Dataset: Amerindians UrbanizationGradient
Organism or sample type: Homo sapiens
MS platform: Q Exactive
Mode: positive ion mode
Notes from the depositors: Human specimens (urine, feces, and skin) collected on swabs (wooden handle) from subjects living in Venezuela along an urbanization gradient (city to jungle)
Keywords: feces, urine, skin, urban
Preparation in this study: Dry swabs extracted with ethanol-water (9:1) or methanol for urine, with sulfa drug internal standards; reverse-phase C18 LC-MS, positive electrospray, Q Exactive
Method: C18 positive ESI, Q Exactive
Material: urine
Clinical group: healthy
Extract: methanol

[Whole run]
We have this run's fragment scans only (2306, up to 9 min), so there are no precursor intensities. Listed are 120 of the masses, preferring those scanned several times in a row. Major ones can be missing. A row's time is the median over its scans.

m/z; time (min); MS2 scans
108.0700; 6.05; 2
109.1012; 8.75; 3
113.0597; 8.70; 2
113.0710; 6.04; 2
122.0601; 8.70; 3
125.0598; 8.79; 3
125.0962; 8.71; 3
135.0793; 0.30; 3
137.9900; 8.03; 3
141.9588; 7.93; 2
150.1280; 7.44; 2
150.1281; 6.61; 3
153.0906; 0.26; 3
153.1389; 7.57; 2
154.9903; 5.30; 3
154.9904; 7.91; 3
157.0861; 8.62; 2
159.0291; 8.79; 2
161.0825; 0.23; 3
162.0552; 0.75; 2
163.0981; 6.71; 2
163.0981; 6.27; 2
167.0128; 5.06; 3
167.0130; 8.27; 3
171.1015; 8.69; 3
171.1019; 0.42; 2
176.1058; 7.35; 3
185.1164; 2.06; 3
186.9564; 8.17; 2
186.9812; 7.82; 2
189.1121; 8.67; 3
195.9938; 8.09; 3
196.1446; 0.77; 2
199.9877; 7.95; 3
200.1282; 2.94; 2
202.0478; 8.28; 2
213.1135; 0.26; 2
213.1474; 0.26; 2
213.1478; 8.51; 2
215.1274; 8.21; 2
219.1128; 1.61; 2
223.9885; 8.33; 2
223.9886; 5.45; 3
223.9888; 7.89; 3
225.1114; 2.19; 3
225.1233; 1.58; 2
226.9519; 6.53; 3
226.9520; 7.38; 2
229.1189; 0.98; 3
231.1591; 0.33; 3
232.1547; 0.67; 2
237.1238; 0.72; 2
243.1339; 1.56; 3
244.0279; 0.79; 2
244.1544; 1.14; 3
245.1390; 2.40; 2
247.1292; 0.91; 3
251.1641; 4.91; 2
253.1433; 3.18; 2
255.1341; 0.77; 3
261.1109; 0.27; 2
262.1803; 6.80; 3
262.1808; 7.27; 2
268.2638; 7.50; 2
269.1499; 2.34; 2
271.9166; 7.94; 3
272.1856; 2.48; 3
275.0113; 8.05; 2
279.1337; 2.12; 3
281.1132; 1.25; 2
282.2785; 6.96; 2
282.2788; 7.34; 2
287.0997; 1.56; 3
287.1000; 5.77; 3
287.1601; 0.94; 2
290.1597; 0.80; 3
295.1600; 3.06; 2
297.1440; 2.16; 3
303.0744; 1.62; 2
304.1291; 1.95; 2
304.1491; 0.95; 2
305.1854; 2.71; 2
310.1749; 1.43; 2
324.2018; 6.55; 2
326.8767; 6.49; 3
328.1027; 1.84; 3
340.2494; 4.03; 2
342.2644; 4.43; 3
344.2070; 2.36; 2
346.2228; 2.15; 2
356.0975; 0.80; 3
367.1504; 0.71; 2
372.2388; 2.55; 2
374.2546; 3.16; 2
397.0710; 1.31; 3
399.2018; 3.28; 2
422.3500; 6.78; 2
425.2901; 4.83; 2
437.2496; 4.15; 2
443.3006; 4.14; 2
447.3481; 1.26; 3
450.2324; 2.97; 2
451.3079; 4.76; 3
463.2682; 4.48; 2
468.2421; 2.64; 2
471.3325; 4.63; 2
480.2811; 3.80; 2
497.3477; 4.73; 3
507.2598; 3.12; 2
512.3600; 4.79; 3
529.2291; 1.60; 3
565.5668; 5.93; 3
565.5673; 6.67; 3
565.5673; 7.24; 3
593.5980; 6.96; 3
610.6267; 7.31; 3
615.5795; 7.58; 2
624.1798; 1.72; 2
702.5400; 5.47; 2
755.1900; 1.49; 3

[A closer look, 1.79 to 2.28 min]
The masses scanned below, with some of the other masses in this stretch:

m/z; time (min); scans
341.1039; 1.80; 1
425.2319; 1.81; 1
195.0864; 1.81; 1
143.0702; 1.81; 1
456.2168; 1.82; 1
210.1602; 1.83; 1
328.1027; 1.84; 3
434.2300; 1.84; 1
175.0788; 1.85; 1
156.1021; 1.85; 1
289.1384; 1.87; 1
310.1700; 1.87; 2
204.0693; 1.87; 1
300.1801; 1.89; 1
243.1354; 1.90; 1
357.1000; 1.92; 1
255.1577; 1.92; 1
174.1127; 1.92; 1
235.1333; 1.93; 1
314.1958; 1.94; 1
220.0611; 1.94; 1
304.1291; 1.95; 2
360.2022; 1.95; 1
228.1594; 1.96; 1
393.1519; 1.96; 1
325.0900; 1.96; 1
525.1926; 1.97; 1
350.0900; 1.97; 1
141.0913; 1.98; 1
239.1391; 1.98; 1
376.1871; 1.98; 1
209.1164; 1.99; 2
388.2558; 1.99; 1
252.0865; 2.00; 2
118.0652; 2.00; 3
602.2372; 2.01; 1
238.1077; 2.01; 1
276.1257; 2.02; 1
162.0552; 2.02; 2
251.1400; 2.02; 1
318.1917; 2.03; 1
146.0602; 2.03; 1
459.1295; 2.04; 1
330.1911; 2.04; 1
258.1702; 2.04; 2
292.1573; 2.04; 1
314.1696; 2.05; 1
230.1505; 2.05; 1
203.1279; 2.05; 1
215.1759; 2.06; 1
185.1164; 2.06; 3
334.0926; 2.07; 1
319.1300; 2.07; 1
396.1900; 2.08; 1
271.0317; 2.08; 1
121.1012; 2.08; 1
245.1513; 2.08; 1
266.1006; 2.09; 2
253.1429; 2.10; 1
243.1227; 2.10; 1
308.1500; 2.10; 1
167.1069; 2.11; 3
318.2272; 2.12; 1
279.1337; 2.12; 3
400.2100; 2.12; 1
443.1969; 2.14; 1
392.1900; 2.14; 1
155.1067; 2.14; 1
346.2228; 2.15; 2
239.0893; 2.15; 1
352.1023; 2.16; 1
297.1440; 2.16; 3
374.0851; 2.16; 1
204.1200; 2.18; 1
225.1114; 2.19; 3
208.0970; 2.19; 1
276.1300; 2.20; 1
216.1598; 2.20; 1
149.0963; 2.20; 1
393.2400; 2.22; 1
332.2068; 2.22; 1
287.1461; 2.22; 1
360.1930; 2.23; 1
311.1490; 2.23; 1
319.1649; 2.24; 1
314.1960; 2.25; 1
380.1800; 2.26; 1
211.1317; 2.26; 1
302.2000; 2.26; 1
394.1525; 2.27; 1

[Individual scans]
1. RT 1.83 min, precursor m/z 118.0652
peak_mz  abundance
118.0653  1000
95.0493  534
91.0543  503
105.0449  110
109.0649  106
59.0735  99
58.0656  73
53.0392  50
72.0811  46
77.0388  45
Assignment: Ion formula C8H8N+; adduct and structure open.

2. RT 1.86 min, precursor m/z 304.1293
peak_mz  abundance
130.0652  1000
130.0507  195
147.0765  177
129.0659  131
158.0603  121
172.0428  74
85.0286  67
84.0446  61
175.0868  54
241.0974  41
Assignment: [M+H]+ of C15H17N3O4, probably indol-3-ylacetylglutamine, NC(=O)CCC(NC(=O)Cc1c[nH]c2ccccc12)C(=O)O. Estimated probability 0.72. Class: Carboxylic acids and derivatives.
Chance of each structure for C15H17N3O4 [M+H]+: indol-3-ylacetylglutamine, NC(=O)CCC(NC(=O)Cc1c[nH]c2ccccc12)C(=O)O, p=0.72; something else, p=0.28
Fragment ions: m/z 241.0974 C14H13N2O2+ loss of CH5NO2; m/z 175.0868 C10H11N2O+ from *NC(=O)Cc1c[nH]c2ccccc12; m/z 158.0603 C10H8NO+ from *C(=O)Cc1c[nH]c2ccccc12; m/z 147.0765 C5H11N2O3+ from *NC(CCC(N)=O)C(=O)O; m/z 130.0652 C9H8N+ indolylmethyl (quinolinium); m/z 130.0507 C5H8NO3+ from *C(CCC(N)=O)C(=O)O; m/z 129.0659 C5H9N2O2+ loss of C10H9NO2; m/z 85.0286 C4H5O2+; m/z 84.0446 C4H6NO+

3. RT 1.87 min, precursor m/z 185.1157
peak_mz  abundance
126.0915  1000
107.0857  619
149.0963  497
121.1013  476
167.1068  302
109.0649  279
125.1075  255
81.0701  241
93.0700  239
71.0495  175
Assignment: Ion formula C10H17O3+; adduct and structure open. Estimated probability 0.91.
Fragment ions: m/z 167.1068 C10H15O2+ loss of H2O; m/z 149.0963 C10H13O+ loss of 2 H2O; m/z 121.1013 C9H13+ loss of CH2O2 + H2O; m/z 109.0649 C7H9O+ loss of C3H8O2; m/z 107.0857 C8H11+ loss of C2H6O3; m/z 93.0700 C7H9+ loss of C3H8O3; m/z 81.0701 C6H9+ loss of C4H8O3; m/z 71.0495 C4H7O+ loss of C6H10O2

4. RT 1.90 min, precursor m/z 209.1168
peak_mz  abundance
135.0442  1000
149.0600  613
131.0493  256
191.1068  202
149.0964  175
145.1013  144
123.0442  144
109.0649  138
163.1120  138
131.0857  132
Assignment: Ion formula C12H17O3+; adduct and structure open. Estimated probability 0.92.
Fragment ions: m/z 191.1068 C12H15O2+ loss of H2O; m/z 163.1120 C11H15O+ loss of CH2O2; m/z 149.0964 C10H13O+ loss of C2H4O2; m/z 149.0600 C9H9O2+ loss of C3H8O; m/z 145.1013 C11H13+ loss of CH2O2 + H2O; m/z 135.0442 C8H7O2+ loss of C4H10O; m/z 131.0857 C10H11+ loss of C2H6O3; m/z 131.0493 C9H7O+; m/z 123.0442 C7H7O2+ loss of C5H10O; m/z 109.0649 C7H9O+ loss of C5H8O2

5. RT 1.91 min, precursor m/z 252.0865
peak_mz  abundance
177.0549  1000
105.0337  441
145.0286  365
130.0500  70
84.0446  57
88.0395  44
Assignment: Ion formula C12H14NO5+; adduct and structure open. Estimated probability 1.00.
Fragment ions: m/z 177.0549 C10H9O3+ loss of C2H5NO2; m/z 145.0286 C9H5O2+ loss of C3H9NO3; m/z 130.0500 C5H8NO3+ loss of C7H6O2; m/z 105.0337 C7H5O+ loss of C5H9NO4; m/z 88.0395 C3H6NO2+ loss of C9H8O3; m/z 84.0446 C4H6NO+ loss of C8H8O4

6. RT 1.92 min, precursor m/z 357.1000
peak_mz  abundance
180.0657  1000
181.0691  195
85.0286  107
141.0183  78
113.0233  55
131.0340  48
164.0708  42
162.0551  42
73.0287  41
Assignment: Fragments with one fitting formula: 113.0233 C5H5O3+, 85.0286 C4H5O2+. No confident formula. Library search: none.

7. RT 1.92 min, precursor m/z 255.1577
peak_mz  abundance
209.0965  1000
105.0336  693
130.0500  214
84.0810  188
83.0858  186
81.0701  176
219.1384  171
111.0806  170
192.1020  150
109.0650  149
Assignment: Fragments with one fitting formula: 84.0810 C5H10N+, 83.0858 C6H11+, 81.0701 C6H9+. Possible markers: 84.0810 (lysine or pipecolate immonium). No confident formula. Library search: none.

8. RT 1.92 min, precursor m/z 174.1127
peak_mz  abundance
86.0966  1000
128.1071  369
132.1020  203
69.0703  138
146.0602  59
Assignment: [M+H]+ of C8H15NO3; a weak lead is N-acetyl-l-leucine, CC(=O)NC(CC(C)C)C(=O)O or something close to it. Estimated probability 0.63.
Fragment ions: m/z 132.1020 C6H14NO2+ loss of C2H2O; m/z 128.1071 C7H14NO+ loss of CH2O2; m/z 86.0966 C5H12N+ loss of C3H4O3; m/z 69.0703 C5H9+ loss of C3H7NO3

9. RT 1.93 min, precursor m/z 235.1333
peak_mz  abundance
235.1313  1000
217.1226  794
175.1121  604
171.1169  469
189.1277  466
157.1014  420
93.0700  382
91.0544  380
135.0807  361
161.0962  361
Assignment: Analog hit: Damsin | C=C1C(=O)OC2C1CCC(C)C1CCC(=O)C12C | [M+H]+ | delta -14.0157 | -CH2. That gives C14H18O3 ([M+H]+). The link is tentative.
Fragment ions: m/z 235.1313 C14H19O3+ precursor; m/z 217.1226 C14H17O2+ loss of H2O; m/z 189.1277 C13H17O+ loss of CH2O2; m/z 175.1121 C12H15O+ loss of C2H4O2; m/z 171.1169 C13H15+ loss of CH2O2 + H2O; m/z 161.0962 C11H13O+ loss of C3H6O2; m/z 157.1014 C12H13+ loss of C2H6O3; m/z 135.0807 C9H11O+ loss of C5H8O2; m/z 93.0700 C7H9+ loss of C7H10O3; m/z 91.0544 C7H7+ loss of C7H12O3

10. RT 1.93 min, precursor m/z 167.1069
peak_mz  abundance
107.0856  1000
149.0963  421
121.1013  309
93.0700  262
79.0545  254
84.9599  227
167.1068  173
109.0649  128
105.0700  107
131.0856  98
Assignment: Ion formula C10H15O2+; adduct and structure open. Estimated probability 1.00.
Fragment ions: m/z 167.1068 C10H15O2+ precursor; m/z 149.0963 C10H13O+ loss of H2O; m/z 131.0856 C10H11+ loss of 2 H2O; m/z 121.1013 C9H13+ loss of CH2O2; m/z 109.0649 C7H9O+ loss of C3H6O; m/z 107.0856 C8H11+ loss of C2H4O2; m/z 105.0700 C8H9+ loss of C2H6O2; m/z 93.0700 C7H9+ loss of C3H6O2; m/z 79.0545 C6H7+ loss of C4H8O2

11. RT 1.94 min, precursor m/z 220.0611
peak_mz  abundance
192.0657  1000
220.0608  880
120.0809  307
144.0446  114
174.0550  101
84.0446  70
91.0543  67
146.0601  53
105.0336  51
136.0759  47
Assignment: C11H10NO4+; most likely C11H9NO4 as [M+H]+. No structure assigned. Estimated probability 0.96.
Chance of each structure for C11H9NO4 [M+H]+: 4-hydroxy-8-methoxyquinoline-2-carboxylic acid, COc1cccc2c(O)cc(C(=O)O)nc12, p=0.21; 3-hydroxy-1-methyl-4-oxoquinoline-2-carboxylic acid, Cn1c(C(=O)O)c(O)c(=O)c2ccccc21, p=0.03; something else, p=0.76
Fragment ions: m/z 220.0608 C11H10NO4+ precursor; m/z 192.0657 C10H10NO3+ loss of CO; m/z 174.0550 C10H8NO2+ loss of CH2O2; m/z 146.0601 C9H8NO+ loss of C2H2O3; m/z 144.0446 C9H6NO+ loss of C2H4O3; m/z 136.0759 C8H10NO+ loss of C3O3; m/z 120.0809 C8H10N+ loss of C3O4; m/z 105.0336 C7H5O+ loss of C4H5NO3; m/z 91.0543 C7H7+ loss of C4H3NO4; m/z 84.0446 C4H6NO+ loss of C7H4O3

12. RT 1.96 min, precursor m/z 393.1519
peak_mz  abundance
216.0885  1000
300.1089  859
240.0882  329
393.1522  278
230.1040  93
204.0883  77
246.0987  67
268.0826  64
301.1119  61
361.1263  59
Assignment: [M+H]+ of C16H20N6O6; best candidate, uncertain: COC(=O)NC(C(=O)OC)C(O)Cc1c(C)nc2n(C)c3nc[nH]c3c(=O)n12. Estimated probability 0.67. Class: Carboxylic acids and derivatives.
Chance of each structure for C16H20N6O6 [M+H]+: COC(=O)NC(C(=O)OC)C(O)Cc1c(C)nc2n(C)c3nc[nH]c3c(=O)n12, p=0.67; COC(=O)NC(CC(O)c1c(C)nc2n(C)c3nc[nH]c3c(=O)n12)C(=O)OC (in silico), p=0.03; something else, p=0.30
Fragment ions: m/z 393.1522 C16H21N6O6+ precursor; m/z 361.1263 C15H17N6O5+ loss of CH4O; m/z 300.1089 C14H14N5O3+ loss of C2H7NO3; m/z 230.1040 C11H12N5O+ loss of C5H9NO5; m/z 216.0885 C10H10N5O+ loss of C6H11NO5; m/z 204.0883 C9H10N5O+ loss of C7H11NO5

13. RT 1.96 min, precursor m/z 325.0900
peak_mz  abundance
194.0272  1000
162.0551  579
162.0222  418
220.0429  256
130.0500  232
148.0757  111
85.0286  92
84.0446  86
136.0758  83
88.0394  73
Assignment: Fragments with one fitting formula: 130.0500 C5H8NO3+, 88.0394 C3H6NO2+, 85.0286 C4H5O2+, 84.0446 C4H6NO+. No confident formula. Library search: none.

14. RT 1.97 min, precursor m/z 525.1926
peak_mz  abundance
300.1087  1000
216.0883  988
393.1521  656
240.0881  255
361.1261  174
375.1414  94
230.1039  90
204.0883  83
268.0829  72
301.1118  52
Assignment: [M+H]+ of C21H28N6O10; best candidate, uncertain: COC(=O)NC(C(=O)OC)C(O)Cc1c(C)nc2n(C)c3c(ncn3C3OC(CO)C(O)C3O)c(=O)n12. Estimated probability 0.59.
Chance of each structure for C21H28N6O10 [M+H]+: COC(=O)NC(C(=O)OC)C(O)Cc1c(C)nc2n(C)c3c(ncn3C3OC(CO)C(O)C3O)c(=O)n12, p=0.59; something else, p=0.41
Fragment ions: m/z 393.1521 C16H21N6O6+ loss of C5H8O4; m/z 216.0883 C10H10N5O+; m/z 204.0883 C9H10N5O+

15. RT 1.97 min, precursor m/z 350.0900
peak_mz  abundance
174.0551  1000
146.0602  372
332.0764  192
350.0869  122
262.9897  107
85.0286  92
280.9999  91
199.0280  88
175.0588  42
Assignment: Fragments with one fitting formula: 85.0286 C4H5O2+. Candidate ion formulas, none certain: C13H20NO8S+ 0.42. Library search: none.

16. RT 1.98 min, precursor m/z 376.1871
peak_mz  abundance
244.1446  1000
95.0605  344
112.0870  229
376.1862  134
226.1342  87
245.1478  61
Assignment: Best ion formula, uncertain: C19H26N3O5+. Another ion of the same compound would help confirm this. Estimated probability 0.56.
Fragment ions: m/z 376.1862 C19H26N3O5+ precursor; m/z 244.1446 C14H18N3O+ loss of C5H8O4; m/z 226.1342 C14H16N3+ loss of C5H10O5; m/z 112.0870 C5H10N3+; m/z 95.0605 C5H7N2+

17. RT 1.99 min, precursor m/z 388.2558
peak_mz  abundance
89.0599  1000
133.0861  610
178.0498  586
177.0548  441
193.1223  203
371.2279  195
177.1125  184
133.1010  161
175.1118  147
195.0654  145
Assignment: [M+NH4]+ of C16H34O9; best candidate, uncertain: Octaethylene glycol, OCCOCCOCCOCCOCCOCCOCCOCCO. Estimated probability 0.59.
Chance of each structure for C16H34O9 [M+NH4]+: Octaethylene glycol, OCCOCCOCCOCCOCCOCCOCCOCCO, p=0.59; something else, p=0.41
Fragment ions: m/z 371.2279 C16H35O9+ loss of NH3; m/z 195.0654 C10H11O4+; m/z 193.1223 C12H17O2+; m/z 177.1125 C8H17O4+; m/z 177.0548 C10H9O3+; m/z 175.1118 C12H15O+; m/z 133.1010 C10H13+; m/z 133.0861 C6H13O3+; m/z 89.0599 C4H9O2+

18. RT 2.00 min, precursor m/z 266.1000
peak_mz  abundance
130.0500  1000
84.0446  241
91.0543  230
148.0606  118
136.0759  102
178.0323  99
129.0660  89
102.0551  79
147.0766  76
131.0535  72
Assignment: C13H16NO5+; most likely C13H15NO5 as [M+H]+. No structure assigned. Estimated probability 0.78.
Fragment ions: m/z 148.0606 C5H10NO4+ loss of C8H6O; m/z 136.0759 C8H10NO+ loss of C5H6O4; m/z 130.0500 C5H8NO3+ loss of C8H8O2; m/z 102.0551 C4H8NO2+ loss of C9H8O3; m/z 91.0543 C7H7+ loss of C6H9NO5; m/z 84.0446 C4H6NO+ loss of C9H10O4

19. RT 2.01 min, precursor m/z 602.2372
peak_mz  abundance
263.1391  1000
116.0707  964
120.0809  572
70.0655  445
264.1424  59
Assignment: Best ion formula, uncertain: C29H36N3O11+. Estimated probability 0.66.
Fragment ions: m/z 263.1391 C14H19N2O3+; m/z 120.0809 C8H10N+; m/z 116.0707 C5H10NO2+; m/z 70.0655 C4H8N+

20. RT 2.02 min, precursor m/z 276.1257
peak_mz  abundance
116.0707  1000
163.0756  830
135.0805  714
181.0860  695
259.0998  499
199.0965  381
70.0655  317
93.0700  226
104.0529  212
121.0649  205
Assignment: Best ion formula, uncertain: C12H22NO4S+. This scan alone may not settle the call. Estimated probability 0.80.
Fragment ions: m/z 259.0998 C12H19O4S+ loss of NH3; m/z 199.0965 C10H15O4+ loss of C2H7NS; m/z 181.0860 C10H13O3+; m/z 163.0756 C10H11O2+; m/z 135.0805 C9H11O+; m/z 121.0649 C8H9O+; m/z 93.0700 C7H9+ loss of C5H13NO4S

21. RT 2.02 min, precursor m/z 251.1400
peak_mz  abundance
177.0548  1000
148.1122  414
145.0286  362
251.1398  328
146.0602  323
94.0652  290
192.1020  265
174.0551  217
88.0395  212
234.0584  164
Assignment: Best ion formula, uncertain: C13H19N2O3+. Estimated probability 0.61.
Fragment ions: m/z 251.1398 C13H19N2O3+ precursor; m/z 192.1020 C11H14NO2+ loss of C2H5NO; m/z 177.0548 C10H9O3+ loss of C3H10N2; m/z 174.0551 C10H8NO2+; m/z 148.1122 C10H14N+ loss of C3H5NO3; m/z 146.0602 C9H8NO+ loss of C4H11NO2; m/z 94.0652 C6H8N+ loss of C7H11NO3; m/z 88.0395 C3H6NO2+ loss of C10H13NO

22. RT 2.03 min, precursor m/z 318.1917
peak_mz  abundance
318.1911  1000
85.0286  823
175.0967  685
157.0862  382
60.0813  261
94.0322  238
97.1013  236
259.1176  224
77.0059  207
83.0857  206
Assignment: [M+H]+ of CAR 8:1;O2, C15H27NO6 (rule-based lipid annotation). Only the carbons, unsaturation and extra oxygens of the chain are known.
Fragment ions: m/z 318.1911 C15H28NO6+ precursor; m/z 259.1176 C12H19O6+ loss of C3H9N; m/z 175.0967 C8H15O4+ loss of C7H13NO2; m/z 157.0862 C8H13O3+ loss of C7H15NO3; m/z 97.1013 C7H13+; m/z 85.0286 C4H5O2+; m/z 83.0857 C6H11+; m/z 60.0813 C3H10N+

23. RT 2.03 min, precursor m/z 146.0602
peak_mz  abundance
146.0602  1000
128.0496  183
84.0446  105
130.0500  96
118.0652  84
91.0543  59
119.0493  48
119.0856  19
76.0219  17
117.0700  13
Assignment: Ion formula C9H8NO+; adduct and structure open. Estimated probability 0.98.
Fragment ions: m/z 146.0602 C9H8NO+ precursor; m/z 128.0496 C9H6N+ loss of H2O; m/z 119.0493 C8H7O+ loss of HCN; m/z 118.0652 C8H8N+ loss of CO; m/z 91.0543 C7H7+ loss of C2HNO

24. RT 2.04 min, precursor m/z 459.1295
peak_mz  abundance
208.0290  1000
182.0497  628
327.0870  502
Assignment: [M+H]+ of C16H22N6O8S, probably CSc1nc(NC(=O)NC(C(=O)O)C(C)O)c2ncn(C3OC(CO)C(O)C3O)c2n1. Estimated probability 0.74.
Chance of each structure for C16H22N6O8S [M+H]+: CSc1nc(NC(=O)NC(C(=O)O)C(C)O)c2ncn(C3OC(CO)C(O)C3O)c2n1, p=0.74; something else, p=0.26
Fragment ions: m/z 327.0870 C11H15N6O4S+ from *n1cnc2c(NC(=O)NC(C(=O)O)C(C)O)nc(SC)nc21; m/z 208.0290 C7H6N5OS+; m/z 182.0497 C6H8N5S+

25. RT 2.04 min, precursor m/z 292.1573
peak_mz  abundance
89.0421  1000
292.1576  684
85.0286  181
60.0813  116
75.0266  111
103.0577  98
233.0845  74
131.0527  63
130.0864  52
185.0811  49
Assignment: Best ion formula, uncertain: C13H26NO4S+. This scan alone may not settle the call. Estimated probability 0.77.
Fragment ions: m/z 292.1576 C13H26NO4S+ precursor; m/z 233.0845 C10H17O4S+ loss of C3H9N; m/z 185.0811 C9H13O4+; m/z 131.0527 C6H11OS+ loss of C7H15NO3; m/z 130.0864 C6H12NO2+ loss of C7H14O2S; m/z 103.0577 C5H11S+ loss of C8H15NO4; m/z 89.0421 C4H9S+; m/z 85.0286 C4H5O2+; m/z 75.0266 C3H7S+; m/z 60.0813 C3H10N+

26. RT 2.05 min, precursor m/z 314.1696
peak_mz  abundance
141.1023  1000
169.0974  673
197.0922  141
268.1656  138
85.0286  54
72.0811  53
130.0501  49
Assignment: C14H24N3O5+; most likely C14H23N3O5 as [M+H]+. No structure assigned. Estimated probability 0.74. Class: Carboxylic acids and derivatives.
Fragment ions: m/z 268.1656 C13H22N3O3+ loss of CH2O2; m/z 197.0922 C9H13N2O3+ loss of C5H11NO2; m/z 169.0974 C8H13N2O2+ loss of C6H11NO3; m/z 141.1023 C7H13N2O+ loss of C7H11NO4; m/z 130.0501 C5H8NO3+ loss of C9H16N2O2; m/z 85.0286 C4H5O2+; m/z 72.0811 C4H10N+

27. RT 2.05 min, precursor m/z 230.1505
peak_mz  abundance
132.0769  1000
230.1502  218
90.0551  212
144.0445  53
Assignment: C10H20N3O3+; most likely C10H19N3O3 as [M+H]+. No structure assigned. Estimated probability 0.97.
Fragment ions: m/z 230.1502 C10H20N3O3+ precursor; m/z 132.0769 C4H10N3O2+ loss of C6H10O; m/z 90.0551 C3H8NO2+ loss of C7H12N2O

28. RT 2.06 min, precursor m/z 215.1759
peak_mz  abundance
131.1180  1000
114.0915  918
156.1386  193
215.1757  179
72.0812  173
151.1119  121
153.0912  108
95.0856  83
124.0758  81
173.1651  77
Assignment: C11H23N2O2+; most likely C11H22N2O2 as [M+H]+. No structure assigned. Estimated probability 0.95.
Fragment ions: m/z 215.1757 C11H23N2O2+ precursor; m/z 173.1651 C9H21N2O+ loss of C2H2O; m/z 156.1386 C9H18NO+ loss of C2H5NO; m/z 151.1119 C10H15O+; m/z 131.1180 C6H15N2O+ loss of C5H8O; m/z 114.0915 C6H12NO+ loss of C5H11NO; m/z 95.0856 C7H11+ loss of C4H12N2O2; m/z 72.0812 C4H10N+ loss of C7H13NO2

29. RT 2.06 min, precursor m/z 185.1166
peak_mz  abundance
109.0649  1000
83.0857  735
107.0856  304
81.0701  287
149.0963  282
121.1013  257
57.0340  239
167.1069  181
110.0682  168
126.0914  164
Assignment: Ion formula C10H17O3+; adduct and structure open. Estimated probability 1.00.
Fragment ions: m/z 167.1069 C10H15O2+ loss of H2O; m/z 149.0963 C10H13O+ loss of 2 H2O; m/z 121.1013 C9H13+ loss of CH2O2 + H2O; m/z 109.0649 C7H9O+ loss of C3H8O2; m/z 107.0856 C8H11+ loss of C2H6O3; m/z 83.0857 C6H11+ loss of C4H6O3; m/z 81.0701 C6H9+ loss of C4H8O3; m/z 57.0340 C3H5O+ loss of C7H12O2

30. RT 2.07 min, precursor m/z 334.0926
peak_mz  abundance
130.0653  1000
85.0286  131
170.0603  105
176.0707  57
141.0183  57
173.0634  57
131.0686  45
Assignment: Ion formula C16H16NO7+; adduct and structure open. Estimated probability 0.99.
Chance of each structure for C16H17NO8 [M+H-H2O]+: Indolylacetylglucuronide, O=C(Cc1c[nH]c2ccccc12)OC1OC(C(=O)O)C(O)C(O)C1O, p=0.07; O=C(O)Cc1cn(C2OC(C(=O)O)C(O)C(O)C2O)c2ccccc12 (in silico), p=0.04; something else, p=0.89
Fragment ions: m/z 176.0707 C10H10NO2+ loss of C6H6O5; m/z 170.0603 C11H8NO+ loss of C5H8O6; m/z 141.0183 C6H5O4+ loss of C10H11NO3; m/z 130.0653 C9H8N+; m/z 85.0286 C4H5O2+

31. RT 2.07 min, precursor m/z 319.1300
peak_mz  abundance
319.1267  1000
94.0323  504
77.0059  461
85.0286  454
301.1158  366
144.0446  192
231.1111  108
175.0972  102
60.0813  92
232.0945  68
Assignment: Fragments with one fitting formula: 85.0286 C4H5O2+, 60.0813 C3H10N+. Possible markers: 85.0286 (the acylcarnitine marker). No confident formula. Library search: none.

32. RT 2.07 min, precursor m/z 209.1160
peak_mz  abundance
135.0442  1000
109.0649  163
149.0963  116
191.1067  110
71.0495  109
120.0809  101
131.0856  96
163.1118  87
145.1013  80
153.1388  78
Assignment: Mass differences fit H2O to 191.1067. Fragments with one fitting formula: 145.1013 C11H13+, 131.0856 C10H11+, 71.0495 C4H7O+. No confident formula. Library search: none.

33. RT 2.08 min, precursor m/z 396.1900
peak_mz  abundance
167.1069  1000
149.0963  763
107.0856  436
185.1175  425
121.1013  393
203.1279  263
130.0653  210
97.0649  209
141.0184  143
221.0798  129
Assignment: Fragments with one fitting formula: 149.0963 C10H13O+, 130.0653 C9H8N+, 121.1013 C9H13+, 107.0856 C8H11+. Possible markers: 130.0653 (indole methylene). No confident formula. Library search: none.

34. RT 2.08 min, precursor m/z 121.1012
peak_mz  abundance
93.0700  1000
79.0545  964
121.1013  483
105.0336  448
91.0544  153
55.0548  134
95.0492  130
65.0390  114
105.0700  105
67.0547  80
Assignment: Ion formula C9H13+; adduct and structure open. Estimated probability 1.00.
Fragment ions: m/z 121.1013 C9H13+ precursor; m/z 105.0700 C8H9+ loss of CH4; m/z 93.0700 C7H9+ loss of C2H4; m/z 91.0544 C7H7+ loss of C2H6; m/z 79.0545 C6H7+ loss of C3H6; m/z 67.0547 C5H7+ loss of C4H6; m/z 65.0390 C5H5+ loss of C4H8; m/z 55.0548 C4H7+ loss of C5H6

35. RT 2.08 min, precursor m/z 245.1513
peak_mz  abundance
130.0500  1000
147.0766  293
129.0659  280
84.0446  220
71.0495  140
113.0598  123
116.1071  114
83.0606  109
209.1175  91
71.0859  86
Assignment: Likely hexanoylglutamine, CCCCCC(=O)NC(CCC(N)=O)C(=O)O or a close isomer (C11H20N2O4, [M+H]+). Estimated probability 0.84. Class: Carboxylic acids and derivatives.
Chance of each structure for C11H20N2O4 [M+H]+: hexanoylglutamine, CCCCCC(=O)NC(CCC(N)=O)C(=O)O, p=0.45; isocaproylglutamine, CC(C)CCC(=O)NC(CCC(N)=O)C(=O)O, p=0.29; something else, p=0.26
Fragment ions: m/z 147.0766 C5H11N2O3+ loss of C6H10O; m/z 130.0500 C5H8NO3+ loss of C6H13NO; m/z 129.0659 C5H9N2O2+ loss of C6H12O2; m/z 116.1071 C6H14NO+ loss of C5H7NO3; m/z 113.0598 C6H9O2+ loss of C5H12N2O2; m/z 84.0446 C4H6NO+ loss of C7H15NO3; m/z 83.0606 C4H7N2+ loss of C7H14O4; m/z 71.0859 C5H11+ loss of C6H10N2O4; m/z 71.0495 C4H7O+ loss of C7H14N2O3

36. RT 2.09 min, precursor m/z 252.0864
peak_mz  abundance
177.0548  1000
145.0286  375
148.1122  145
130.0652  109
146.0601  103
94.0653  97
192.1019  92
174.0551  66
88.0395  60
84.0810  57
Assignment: C12H14NO5+; most likely C12H13NO5 as [M+H]+. No structure assigned. Estimated probability 0.98.
Chance of each structure for C12H13NO5 [M+H]+: N-feruloylglycine, COc1cc(C=CC(=O)NCC(=O)O)ccc1O, p=0.40; COc1cc(C=CC(=O)O)ccc1OC(=O)CN (in silico), p=0.04; something else, p=0.56
Fragment ions: m/z 177.0548 C10H9O3+ loss of C2H5NO2; m/z 174.0551 C10H8NO2+ loss of C2H6O3; m/z 146.0601 C9H8NO+ loss of C3H6O4; m/z 145.0286 C9H5O2+ loss of C3H9NO3; m/z 130.0652 C9H8N+ loss of C3H6O5; m/z 94.0653 C6H8N+ loss of C6H6O5; m/z 88.0395 C3H6NO2+ loss of C9H8O3; m/z 84.0810 C5H10N+ loss of C7H4O5

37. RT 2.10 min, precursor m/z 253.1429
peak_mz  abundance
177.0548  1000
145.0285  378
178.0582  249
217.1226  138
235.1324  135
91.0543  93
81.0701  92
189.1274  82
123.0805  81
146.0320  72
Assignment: C14H21O4+; most likely C14H20O4 as [M+H]+. No structure assigned. Some main peaks are unassigned, so the spectrum may be mixed.

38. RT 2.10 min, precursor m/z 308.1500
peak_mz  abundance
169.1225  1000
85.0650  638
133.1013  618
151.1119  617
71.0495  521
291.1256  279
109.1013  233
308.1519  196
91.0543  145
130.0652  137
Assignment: Best ion formula, uncertain: C16H22NO5+. This scan alone may not settle the call. Estimated probability 0.73.
Fragment ions: m/z 308.1519 C16H22NO5+ precursor; m/z 169.1225 C10H17O2+ loss of C6H5NO3; m/z 151.1119 C10H15O+ loss of C6H7NO4; m/z 133.1013 C10H13+ loss of C6H9NO5; m/z 130.0652 C9H8N+ loss of C7H14O5; m/z 109.1013 C8H13+ loss of C8H9NO5; m/z 91.0543 C7H7+; m/z 85.0650 C5H9O+; m/z 71.0495 C4H7O+

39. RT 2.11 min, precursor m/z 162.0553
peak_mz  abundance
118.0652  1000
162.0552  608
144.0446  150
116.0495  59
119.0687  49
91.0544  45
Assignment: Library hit: Indole-3-carboxylic acid; C9H7NO2; [M+H]+; c1ccc2c(C(=O)O)c[nH]c2c1.
Fragment ions: m/z 162.0552 C9H8NO2+ precursor; m/z 144.0446 C9H6NO+ loss of H2O; m/z 118.0652 C8H8N+ loss of CO2; m/z 116.0495 C8H6N+ loss of CH2O2; m/z 91.0544 C7H7+ loss of C2HNO2

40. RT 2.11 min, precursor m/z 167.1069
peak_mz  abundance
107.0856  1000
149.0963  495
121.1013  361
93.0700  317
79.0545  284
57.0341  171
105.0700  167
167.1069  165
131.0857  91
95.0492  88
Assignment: Ion formula C10H15O2+; adduct and structure open. Estimated probability 1.00.
Fragment ions: m/z 167.1069 C10H15O2+ precursor; m/z 149.0963 C10H13O+ loss of H2O; m/z 131.0857 C10H11+ loss of 2 H2O; m/z 121.1013 C9H13+ loss of CH2O2; m/z 107.0856 C8H11+ loss of C2H4O2; m/z 105.0700 C8H9+ loss of C2H6O2; m/z 95.0492 C6H7O+ loss of C4H8O; m/z 93.0700 C7H9+ loss of C3H6O2; m/z 79.0545 C6H7+ loss of C4H8O2; m/z 57.0341 C3H5O+ loss of C7H10O

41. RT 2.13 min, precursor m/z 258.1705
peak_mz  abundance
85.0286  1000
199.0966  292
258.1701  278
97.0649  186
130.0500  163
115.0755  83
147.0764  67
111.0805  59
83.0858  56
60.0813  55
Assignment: Fragments are those of a acylcarnitine. Mass fits CAR 6:1, C13H23NO4, as [M+H]+. The chain is known only by its carbons and double bonds.
Fragment ions: m/z 258.1701 C13H24NO4+ precursor; m/z 199.0966 C10H15O4+ loss of C3H9N; m/z 130.0500 C5H8NO3+ loss of C8H16O; m/z 115.0755 C6H11O2+ loss of C7H13NO2; m/z 111.0805 C7H11O+ loss of C6H13NO3; m/z 97.0649 C6H9O+ loss of C7H15NO3; m/z 85.0286 C4H5O2+ loss of C9H19NO2; m/z 83.0858 C6H11+ loss of C7H13NO4; m/z 60.0813 C3H10N+ loss of C10H14O4

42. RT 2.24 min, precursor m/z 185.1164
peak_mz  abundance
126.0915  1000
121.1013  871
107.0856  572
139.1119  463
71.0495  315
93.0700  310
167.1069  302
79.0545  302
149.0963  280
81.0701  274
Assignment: Ion formula C10H17O3+; adduct and structure open. Estimated probability 0.91.
Fragment ions: m/z 167.1069 C10H15O2+ loss of H2O; m/z 149.0963 C10H13O+ loss of 2 H2O; m/z 139.1119 C9H15O+ loss of CH2O2; m/z 121.1013 C9H13+ loss of CH2O2 + H2O; m/z 107.0856 C8H11+ loss of C2H6O3; m/z 93.0700 C7H9+ loss of C3H8O3; m/z 81.0701 C6H9+ loss of C4H8O3; m/z 79.0545 C6H7+ loss of C4H10O3; m/z 71.0495 C4H7O+ loss of C6H10O2

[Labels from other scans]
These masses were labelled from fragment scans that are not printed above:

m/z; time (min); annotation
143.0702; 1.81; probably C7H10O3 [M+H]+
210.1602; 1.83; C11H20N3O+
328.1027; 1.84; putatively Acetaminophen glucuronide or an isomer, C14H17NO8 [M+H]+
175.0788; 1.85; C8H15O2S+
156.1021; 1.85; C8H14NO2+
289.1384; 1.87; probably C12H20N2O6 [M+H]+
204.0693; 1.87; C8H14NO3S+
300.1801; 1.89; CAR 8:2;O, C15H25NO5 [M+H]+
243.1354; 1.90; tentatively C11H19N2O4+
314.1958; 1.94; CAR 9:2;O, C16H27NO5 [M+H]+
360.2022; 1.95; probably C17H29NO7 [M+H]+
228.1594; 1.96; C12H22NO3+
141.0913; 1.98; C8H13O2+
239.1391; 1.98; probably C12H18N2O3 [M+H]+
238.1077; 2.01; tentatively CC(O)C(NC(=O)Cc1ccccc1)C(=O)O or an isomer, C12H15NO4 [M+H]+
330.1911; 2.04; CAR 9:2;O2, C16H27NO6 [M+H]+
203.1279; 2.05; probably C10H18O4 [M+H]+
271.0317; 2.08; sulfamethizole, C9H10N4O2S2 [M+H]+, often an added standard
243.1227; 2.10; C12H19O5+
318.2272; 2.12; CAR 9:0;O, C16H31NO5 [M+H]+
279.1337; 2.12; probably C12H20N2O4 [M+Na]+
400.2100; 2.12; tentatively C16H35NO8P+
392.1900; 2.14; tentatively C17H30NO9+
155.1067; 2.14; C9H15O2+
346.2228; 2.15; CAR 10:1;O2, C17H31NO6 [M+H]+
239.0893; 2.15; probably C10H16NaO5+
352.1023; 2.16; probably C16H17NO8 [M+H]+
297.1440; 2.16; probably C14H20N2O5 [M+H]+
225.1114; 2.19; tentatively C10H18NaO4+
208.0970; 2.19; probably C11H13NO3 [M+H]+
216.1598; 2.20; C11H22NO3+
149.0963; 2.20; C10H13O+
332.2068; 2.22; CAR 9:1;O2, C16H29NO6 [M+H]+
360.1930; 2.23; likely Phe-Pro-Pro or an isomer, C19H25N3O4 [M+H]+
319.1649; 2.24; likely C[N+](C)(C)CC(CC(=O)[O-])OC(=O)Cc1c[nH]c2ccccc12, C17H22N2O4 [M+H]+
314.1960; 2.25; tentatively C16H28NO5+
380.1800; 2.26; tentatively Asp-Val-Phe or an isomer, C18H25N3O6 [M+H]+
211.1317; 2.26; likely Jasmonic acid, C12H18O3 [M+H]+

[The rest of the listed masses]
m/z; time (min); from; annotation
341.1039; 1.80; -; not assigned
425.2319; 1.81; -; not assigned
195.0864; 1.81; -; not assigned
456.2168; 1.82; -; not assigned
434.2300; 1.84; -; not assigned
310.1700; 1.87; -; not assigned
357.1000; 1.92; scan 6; not assigned
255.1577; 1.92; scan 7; not assigned
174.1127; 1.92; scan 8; tentatively N-acetyl-l-leucine or an isomer, C8H15NO3 [M+H]+
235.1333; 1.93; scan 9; probably C14H18O3 [M+H]+
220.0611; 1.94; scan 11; probably C11H9NO4 [M+H]+
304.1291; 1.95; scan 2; likely indol-3-ylacetylglutamine, C15H17N3O4 [M+H]+
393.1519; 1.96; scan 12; tentatively COC(=O)NC(C(=O)OC)C(O)Cc1c(C)nc2n(C)c3nc[nH]c3c(=O)n12, C16H20N6O6 [M+H]+
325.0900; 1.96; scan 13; not assigned
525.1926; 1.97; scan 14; tentatively COC(=O)NC(C(=O)OC)C(O)Cc1c(C)nc2n(C)c3c(ncn3C3OC(CO)C(O)C3O)c(=O)n12, C21H28N6O10 [M+H]+
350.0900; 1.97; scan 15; not assigned
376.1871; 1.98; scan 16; tentatively C19H26N3O5+
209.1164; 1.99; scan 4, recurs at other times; C12H17O3+ (perhaps background, or a peak's tail)
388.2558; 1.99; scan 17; tentatively Octaethylene glycol, C16H34O9 [M+NH4]+, usually a lab contaminant
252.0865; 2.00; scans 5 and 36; probably C12H13NO5 [M+H]+
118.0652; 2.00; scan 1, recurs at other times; probably C8H8N+ (perhaps background, or a peak's tail)
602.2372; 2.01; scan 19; tentatively C29H36N3O11+
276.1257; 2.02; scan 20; tentatively C12H22NO4S+
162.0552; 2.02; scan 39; putatively Indole-3-carboxylic acid, C9H7NO2 [M+H]+
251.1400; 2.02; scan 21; tentatively C13H19N2O3+
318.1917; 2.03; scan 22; CAR 8:1;O2, C15H27NO6 [M+H]+
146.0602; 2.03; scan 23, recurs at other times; C9H8NO+ (perhaps background, or a peak's tail)
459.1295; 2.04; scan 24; likely CSc1nc(NC(=O)NC(C(=O)O)C(C)O)c2ncn(C3OC(CO)C(O)C3O)c2n1, C16H22N6O8S [M+H]+
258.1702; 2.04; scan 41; CAR 6:1, C13H23NO4 [M+H]+
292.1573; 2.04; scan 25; tentatively C13H26NO4S+
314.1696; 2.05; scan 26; probably C14H23N3O5 [M+H]+
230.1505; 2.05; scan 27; probably C10H19N3O3 [M+H]+
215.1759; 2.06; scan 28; probably C11H22N2O2 [M+H]+
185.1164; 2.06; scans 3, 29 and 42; C10H17O3+
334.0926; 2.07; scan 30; C16H16NO7+
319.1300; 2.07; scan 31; not assigned
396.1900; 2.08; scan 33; not assigned
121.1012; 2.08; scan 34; C9H13+
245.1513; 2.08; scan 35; likely hexanoylglutamine or an isomer, C11H20N2O4 [M+H]+
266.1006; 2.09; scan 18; probably C13H15NO5 [M+H]+
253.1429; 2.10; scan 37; probably C14H20O4 [M+H]+ (the spectrum may be mixed)
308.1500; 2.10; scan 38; tentatively C16H22NO5+
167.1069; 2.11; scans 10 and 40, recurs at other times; C10H15O2+ (perhaps background, or a peak's tail)
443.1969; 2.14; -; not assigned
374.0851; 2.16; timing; probably [M+Na]+ of the molecule that gives 352.1023 (C16H17NO8)
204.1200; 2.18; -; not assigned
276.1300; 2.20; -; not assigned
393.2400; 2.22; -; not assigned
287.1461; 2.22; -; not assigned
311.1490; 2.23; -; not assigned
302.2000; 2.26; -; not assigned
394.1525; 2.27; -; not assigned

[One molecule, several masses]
- At 2.16 min, 2 masses probably come from one molecule, C16H17NO8: 352.1023 [M+H]+ and 374.0851 [M+Na]+.